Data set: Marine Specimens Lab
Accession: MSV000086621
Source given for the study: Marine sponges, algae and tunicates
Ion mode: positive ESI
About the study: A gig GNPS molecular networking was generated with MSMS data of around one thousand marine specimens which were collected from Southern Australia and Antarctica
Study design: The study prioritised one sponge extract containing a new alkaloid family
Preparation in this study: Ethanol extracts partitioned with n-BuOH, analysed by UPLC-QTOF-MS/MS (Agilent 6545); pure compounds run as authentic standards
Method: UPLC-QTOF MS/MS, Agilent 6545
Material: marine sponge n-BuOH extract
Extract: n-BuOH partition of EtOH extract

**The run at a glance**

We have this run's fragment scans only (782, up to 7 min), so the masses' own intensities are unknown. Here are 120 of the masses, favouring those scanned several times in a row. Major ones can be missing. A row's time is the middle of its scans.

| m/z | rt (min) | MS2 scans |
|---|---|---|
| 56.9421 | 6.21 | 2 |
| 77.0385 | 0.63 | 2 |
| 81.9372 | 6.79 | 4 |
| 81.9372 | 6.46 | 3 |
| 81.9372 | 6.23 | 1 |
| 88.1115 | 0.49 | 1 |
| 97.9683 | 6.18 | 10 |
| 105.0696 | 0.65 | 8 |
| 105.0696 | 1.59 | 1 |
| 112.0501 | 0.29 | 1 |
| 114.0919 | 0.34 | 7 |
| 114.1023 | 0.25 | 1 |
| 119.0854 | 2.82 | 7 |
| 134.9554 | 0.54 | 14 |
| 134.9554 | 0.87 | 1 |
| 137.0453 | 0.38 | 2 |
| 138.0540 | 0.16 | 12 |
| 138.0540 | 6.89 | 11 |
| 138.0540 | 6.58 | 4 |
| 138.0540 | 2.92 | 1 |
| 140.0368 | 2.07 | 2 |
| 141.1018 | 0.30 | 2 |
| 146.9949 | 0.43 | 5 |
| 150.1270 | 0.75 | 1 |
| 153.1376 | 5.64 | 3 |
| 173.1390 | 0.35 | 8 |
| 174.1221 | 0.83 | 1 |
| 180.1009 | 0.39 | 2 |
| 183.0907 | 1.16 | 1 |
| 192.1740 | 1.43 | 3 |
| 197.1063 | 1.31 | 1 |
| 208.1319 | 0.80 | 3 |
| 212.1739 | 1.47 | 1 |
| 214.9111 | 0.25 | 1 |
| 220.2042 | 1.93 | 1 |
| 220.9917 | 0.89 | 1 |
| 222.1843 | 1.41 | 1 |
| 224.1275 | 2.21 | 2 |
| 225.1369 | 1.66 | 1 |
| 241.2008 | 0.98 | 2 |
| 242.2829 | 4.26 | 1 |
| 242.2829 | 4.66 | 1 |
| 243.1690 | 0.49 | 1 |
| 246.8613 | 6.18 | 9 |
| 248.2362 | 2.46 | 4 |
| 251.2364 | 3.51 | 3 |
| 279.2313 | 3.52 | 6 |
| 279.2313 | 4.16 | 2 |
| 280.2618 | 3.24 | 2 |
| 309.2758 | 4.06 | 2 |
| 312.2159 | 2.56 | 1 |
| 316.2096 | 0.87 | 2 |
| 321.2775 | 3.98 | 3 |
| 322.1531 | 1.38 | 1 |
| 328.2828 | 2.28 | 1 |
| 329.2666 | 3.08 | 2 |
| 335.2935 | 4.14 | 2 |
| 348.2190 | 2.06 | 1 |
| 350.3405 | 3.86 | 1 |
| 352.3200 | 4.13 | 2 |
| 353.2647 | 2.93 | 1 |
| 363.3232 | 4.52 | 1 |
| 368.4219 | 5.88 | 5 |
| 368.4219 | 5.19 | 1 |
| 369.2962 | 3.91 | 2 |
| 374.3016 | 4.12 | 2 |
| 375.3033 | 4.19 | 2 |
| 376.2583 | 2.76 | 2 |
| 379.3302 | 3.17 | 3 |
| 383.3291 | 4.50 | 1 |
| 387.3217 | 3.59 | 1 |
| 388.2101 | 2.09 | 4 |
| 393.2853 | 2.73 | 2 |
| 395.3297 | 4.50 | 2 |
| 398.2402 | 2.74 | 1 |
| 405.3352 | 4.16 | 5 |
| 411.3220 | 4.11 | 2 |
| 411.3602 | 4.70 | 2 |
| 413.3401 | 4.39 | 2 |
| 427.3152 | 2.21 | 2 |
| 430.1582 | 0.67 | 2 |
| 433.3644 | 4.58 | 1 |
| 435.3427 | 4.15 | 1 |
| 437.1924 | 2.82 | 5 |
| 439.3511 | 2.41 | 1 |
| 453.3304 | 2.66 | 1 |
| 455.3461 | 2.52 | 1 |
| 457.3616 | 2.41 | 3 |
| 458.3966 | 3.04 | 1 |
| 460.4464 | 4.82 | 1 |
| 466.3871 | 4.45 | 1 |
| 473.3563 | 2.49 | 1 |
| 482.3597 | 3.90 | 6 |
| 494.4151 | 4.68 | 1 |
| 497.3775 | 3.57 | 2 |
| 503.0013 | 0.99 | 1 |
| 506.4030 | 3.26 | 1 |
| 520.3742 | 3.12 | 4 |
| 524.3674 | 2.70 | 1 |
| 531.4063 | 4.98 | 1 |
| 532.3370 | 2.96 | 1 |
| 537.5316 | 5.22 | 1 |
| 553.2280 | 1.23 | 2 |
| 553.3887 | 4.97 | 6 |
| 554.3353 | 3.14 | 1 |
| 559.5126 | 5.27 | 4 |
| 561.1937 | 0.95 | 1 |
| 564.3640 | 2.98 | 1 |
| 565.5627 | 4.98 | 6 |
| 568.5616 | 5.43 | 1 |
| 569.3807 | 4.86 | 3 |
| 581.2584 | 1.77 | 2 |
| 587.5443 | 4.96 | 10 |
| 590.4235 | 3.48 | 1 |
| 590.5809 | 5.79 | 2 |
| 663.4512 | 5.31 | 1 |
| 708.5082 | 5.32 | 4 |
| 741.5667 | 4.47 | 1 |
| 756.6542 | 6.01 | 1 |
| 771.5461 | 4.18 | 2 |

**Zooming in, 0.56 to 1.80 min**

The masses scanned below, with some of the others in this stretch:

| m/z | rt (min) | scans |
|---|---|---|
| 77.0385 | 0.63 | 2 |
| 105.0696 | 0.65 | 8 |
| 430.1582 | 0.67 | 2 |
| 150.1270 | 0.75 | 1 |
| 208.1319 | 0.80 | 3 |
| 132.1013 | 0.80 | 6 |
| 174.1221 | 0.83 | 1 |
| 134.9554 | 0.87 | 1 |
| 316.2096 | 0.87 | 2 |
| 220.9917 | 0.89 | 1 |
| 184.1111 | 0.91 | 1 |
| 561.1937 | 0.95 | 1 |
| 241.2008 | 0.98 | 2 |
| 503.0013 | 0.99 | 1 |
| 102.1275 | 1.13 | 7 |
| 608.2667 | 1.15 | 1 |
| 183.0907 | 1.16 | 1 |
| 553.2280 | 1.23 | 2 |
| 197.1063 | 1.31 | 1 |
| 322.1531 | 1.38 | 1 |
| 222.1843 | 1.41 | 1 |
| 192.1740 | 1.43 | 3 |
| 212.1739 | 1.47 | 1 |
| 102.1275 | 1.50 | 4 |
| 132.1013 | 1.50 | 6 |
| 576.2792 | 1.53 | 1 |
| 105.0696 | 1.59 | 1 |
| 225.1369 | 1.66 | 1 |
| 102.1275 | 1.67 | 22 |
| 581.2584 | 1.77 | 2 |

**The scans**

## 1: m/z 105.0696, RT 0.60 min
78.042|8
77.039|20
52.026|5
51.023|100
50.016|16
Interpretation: The ion is C8H9+. (p = 1.00)

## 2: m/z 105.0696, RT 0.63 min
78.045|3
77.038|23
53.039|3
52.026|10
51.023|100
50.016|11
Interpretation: The ion is C8H9+. (p = 1.00)

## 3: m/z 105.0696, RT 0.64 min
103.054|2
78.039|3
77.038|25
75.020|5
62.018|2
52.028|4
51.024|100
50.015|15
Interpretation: Mass differences fit C2H4 to 77.038. The ion is C8H9+. A better scan would help confirm this. (p = 0.98)

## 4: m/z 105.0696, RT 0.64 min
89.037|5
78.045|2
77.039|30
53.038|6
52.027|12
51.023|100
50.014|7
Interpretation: The ion is C8H9+. (p = 1.00)

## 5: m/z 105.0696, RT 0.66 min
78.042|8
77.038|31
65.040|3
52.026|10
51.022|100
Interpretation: The ion is C8H9+. (p = 1.00)

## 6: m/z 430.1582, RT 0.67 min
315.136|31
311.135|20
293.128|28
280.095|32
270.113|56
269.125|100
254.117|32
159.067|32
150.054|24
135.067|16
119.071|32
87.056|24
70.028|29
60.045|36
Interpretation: Small ions: 87.056 C3H7N2O+, 70.028 C3H4NO+, 60.045 C2H6NO+. Candidate ion formulas, none certain: C21H24N3O7+, score 0.17.

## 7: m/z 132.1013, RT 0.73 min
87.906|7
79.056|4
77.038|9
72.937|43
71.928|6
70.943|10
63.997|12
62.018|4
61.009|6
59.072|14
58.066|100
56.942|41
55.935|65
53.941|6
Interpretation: C6H14NO2+; most likely C6H13NO2 as [M+H]+. No structure assigned. Some main peaks are unassigned, so the spectrum may be mixed.

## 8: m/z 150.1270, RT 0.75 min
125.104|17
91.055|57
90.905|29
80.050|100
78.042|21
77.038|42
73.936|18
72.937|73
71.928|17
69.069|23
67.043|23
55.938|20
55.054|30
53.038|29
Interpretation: The ion is C10H16N+. (p = 0.96)

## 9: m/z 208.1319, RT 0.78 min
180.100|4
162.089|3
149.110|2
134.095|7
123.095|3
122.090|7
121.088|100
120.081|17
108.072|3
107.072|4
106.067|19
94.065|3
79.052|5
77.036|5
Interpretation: The ion is C12H18NO2+. A better scan would help confirm this. (p = 0.97)

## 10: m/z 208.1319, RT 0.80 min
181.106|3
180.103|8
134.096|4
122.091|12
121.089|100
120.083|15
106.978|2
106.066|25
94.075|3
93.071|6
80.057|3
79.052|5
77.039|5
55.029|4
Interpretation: The ion is C12H18NO2+. (p = 1.00)

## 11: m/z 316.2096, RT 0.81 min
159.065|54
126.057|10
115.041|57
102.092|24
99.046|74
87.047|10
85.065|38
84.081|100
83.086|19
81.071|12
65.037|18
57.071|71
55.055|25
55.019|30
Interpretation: C16H30NO5+; most likely C16H29NO5 as [M+H]+. No structure assigned. (p = 0.95).
Chance of each structure for C16H29NO5 [M+H]+: COC(=O)CCC(=O)OCCN1C(C)(C)CC(O)CC1(C)C, p=0.49; C=C(CC(=O)OC)OOCCN1C(C)(C)CC(O)CC1(C)C, p=0.15; COC(=O)CCC(=O)OCCN1C(C)(C)CCC(O)C1(C)C, p=0.06; something else, p=0.30

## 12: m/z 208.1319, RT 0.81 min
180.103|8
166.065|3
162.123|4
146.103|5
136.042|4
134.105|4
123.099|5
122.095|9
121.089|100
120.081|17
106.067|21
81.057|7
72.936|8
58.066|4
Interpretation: The ion is C12H18NO2+. (p = 1.00)

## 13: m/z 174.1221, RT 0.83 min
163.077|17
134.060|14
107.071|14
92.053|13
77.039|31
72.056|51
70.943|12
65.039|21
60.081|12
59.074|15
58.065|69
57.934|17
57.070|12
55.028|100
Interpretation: Ion formula probably C7H16N3O2+. A better scan would help confirm this. (p = 0.85)

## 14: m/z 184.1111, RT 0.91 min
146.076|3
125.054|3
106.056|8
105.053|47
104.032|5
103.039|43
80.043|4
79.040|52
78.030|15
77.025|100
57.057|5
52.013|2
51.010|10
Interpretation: The ion is C13H14N+. A better scan would help confirm this. Some main peaks are unassigned, so the spectrum may be mixed.

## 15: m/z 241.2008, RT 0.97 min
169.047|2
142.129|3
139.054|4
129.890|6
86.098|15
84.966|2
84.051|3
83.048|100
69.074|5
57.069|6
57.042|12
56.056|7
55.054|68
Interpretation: Small ions: 86.098 C5H12N+. Candidate ion formulas, none certain: C12H25N4O+, score 0.12.

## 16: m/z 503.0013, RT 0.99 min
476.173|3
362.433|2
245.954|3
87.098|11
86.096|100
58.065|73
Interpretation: Small ions: 86.096 C5H12N+, 58.065 C3H8N+. Candidate ion formulas, none certain: C12H17N4O12P2S+, score 0.18.

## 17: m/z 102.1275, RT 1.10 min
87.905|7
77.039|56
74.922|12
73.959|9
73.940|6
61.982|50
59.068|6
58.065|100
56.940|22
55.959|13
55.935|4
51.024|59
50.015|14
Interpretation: The ion is C6H16N+. A better scan would help confirm this.

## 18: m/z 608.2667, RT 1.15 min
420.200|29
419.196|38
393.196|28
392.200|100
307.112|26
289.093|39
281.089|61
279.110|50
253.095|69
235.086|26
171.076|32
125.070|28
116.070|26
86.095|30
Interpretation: Small ions: 116.070 C5H10NO2+, 86.095 C5H12N+.

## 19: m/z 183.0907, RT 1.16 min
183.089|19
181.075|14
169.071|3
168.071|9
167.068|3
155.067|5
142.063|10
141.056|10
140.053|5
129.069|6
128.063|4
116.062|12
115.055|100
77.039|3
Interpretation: [M+H]+ of C12H10N2, probably Harman, Cc1nccc2c1[nH]c1ccccc12. (p = 0.90). Likely class: Harmala alkaloids.
Chance of each structure for C12H10N2 [M+H]+: Harman, Cc1nccc2c1[nH]c1ccccc12, p=0.90; something else, p=0.10

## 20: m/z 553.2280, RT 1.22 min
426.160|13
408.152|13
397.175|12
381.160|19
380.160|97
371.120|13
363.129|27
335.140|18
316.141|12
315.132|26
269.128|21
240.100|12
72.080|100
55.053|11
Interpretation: Small ions: 72.080 C4H10N+, 55.053 C4H7+.

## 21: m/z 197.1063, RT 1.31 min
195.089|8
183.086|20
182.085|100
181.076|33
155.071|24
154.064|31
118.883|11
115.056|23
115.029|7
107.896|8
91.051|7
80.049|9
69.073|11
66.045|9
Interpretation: C13H13N2+; most likely C13H12N2 as [M+H]+. No structure assigned. A better scan would help confirm this. (p = 0.91).
Chance of each structure for C13H12N2 [M+H]+: Ethylbeta-carboline, CCc1nccc2c1[nH]c1ccccc12, p=0.40; something else, p=0.60

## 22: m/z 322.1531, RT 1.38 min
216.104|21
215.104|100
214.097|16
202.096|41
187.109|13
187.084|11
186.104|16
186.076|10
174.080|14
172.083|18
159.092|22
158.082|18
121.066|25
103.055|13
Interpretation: C19H20N3O2+; most likely C19H19N3O2 as [M+H]+. No structure assigned. A better scan would help confirm this. (p = 0.89).
Chance of each structure for C19H19N3O2 [M+H]+: Makaluvamine K, Cn1cc2c3c1C(=O)C(NCCc1ccc(O)cc1)=CC3=NCC2, p=0.27; CN1CCC2=CN=C3C(=O)C(NCCc4ccc(O)cc4)=CC1=C23, p=0.26; something else, p=0.47

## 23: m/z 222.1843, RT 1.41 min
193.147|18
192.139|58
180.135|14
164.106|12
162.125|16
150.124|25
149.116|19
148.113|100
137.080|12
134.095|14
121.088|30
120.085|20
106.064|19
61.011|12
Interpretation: C14H24NO+; most likely C14H23NO as [M+H]+. No structure assigned. (p = 0.74)

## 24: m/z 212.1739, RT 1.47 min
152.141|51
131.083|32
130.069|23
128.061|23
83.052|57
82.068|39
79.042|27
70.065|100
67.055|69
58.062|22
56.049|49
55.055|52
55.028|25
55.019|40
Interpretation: C11H22N3O+; most likely C11H21N3O as [M+H]+. No structure assigned. A better scan would help confirm this. (p = 0.72).
Chance of each structure for C11H21N3O [M+H]+: 6-epi-monanchorin, CCCCCC1OC2CCC1NC(=N)N2, p=0.19; 5-pentyl-9-oxa-2,4-diazabicyclo[4.2.1]non-2-en-3-amine, CCCCCC1N=C(N)NC2CCC1O2, p=0.07; something else, p=0.74

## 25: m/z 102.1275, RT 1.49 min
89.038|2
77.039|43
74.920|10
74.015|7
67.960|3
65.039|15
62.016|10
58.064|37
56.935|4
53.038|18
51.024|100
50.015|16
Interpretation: The ion is C6H16N+. A better scan would help confirm this.

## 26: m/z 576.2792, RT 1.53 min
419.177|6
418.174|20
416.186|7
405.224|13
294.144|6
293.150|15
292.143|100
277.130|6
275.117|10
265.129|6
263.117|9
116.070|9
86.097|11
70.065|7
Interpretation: Small ions: 116.070 C5H10NO2+, 86.097 C5H12N+, 70.065 C4H8N+.

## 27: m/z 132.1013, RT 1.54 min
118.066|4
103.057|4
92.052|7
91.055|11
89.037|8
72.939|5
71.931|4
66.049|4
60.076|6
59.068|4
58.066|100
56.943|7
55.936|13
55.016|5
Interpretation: The ion is C6H14NO2+. (p = 1.00)

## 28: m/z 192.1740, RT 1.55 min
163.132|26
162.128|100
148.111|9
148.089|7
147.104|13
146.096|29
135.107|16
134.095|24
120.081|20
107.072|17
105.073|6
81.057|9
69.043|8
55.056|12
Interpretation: The ion is C13H22N+. (p = 1.00)

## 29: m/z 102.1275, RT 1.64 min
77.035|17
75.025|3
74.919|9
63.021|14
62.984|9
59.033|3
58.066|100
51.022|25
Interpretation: C6H16N+; most likely C6H15N as [M+H]+. No structure assigned. (p = 0.91).
Chance of each structure: Triethylamine, CCN(CC)CC as [M+H]+, p=0.40; trimethyl(propyl)azanium, CCC[N+](C)(C)C as [M]+, p=0.22; N,N-dimethylbutylamine, CCCCN(C)C as [M+H]+, p=0.05; diethyl(dimethyl)azanium, CC[N+](C)(C)CC as [M]+, p=0.04; something else, p=0.29

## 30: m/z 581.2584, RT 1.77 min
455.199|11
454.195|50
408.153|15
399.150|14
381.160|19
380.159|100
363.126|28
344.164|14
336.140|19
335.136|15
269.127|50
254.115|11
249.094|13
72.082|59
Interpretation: Small ions: 72.082 C4H10N+.

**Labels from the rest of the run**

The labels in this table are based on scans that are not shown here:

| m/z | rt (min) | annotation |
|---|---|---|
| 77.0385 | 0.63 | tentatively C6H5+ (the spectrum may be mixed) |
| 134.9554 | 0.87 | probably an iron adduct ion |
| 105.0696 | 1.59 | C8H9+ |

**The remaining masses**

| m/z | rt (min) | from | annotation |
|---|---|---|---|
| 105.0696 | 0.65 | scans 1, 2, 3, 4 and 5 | C8H9+ |
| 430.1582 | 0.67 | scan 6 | unlabelled |
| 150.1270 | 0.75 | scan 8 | C10H16N+ |
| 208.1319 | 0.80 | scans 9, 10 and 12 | probably C12H18NO2+ |
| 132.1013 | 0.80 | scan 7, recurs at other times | probably C6H13NO2 [M+H]+ (the spectrum may be mixed) (perhaps background, or a peak's tail) |
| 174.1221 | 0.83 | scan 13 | tentatively C7H16N3O2+ |
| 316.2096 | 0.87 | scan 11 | probably C16H29NO5 [M+H]+ |
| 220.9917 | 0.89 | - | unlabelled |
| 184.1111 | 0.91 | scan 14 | probably C13H14N+ (the spectrum may be mixed) |
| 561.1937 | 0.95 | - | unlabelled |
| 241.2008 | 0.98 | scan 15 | unlabelled |
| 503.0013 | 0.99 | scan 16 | unlabelled |
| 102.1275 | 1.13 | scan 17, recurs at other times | probably C6H16N+ (perhaps background, or a peak's tail) |
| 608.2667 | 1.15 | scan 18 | unlabelled |
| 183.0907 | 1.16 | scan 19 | likely Harman, C12H10N2 [M+H]+ |
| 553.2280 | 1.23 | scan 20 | unlabelled |
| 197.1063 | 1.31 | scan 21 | probably C13H12N2 [M+H]+ |
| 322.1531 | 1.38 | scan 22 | probably C19H19N3O2 [M+H]+ |
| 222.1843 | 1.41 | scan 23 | probably C14H23NO [M+H]+ |
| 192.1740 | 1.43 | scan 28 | C13H22N+ |
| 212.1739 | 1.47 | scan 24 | probably C11H21N3O [M+H]+ |
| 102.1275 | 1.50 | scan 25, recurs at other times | probably C6H16N+ (perhaps background, or a peak's tail) |
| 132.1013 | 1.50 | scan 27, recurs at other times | C6H14NO2+ (perhaps background, or a peak's tail) |
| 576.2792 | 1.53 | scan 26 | unlabelled |
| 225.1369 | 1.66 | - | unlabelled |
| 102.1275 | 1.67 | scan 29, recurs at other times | probably C6H15N [M+H]+ (perhaps background, or a peak's tail) |
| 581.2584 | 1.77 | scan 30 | unlabelled |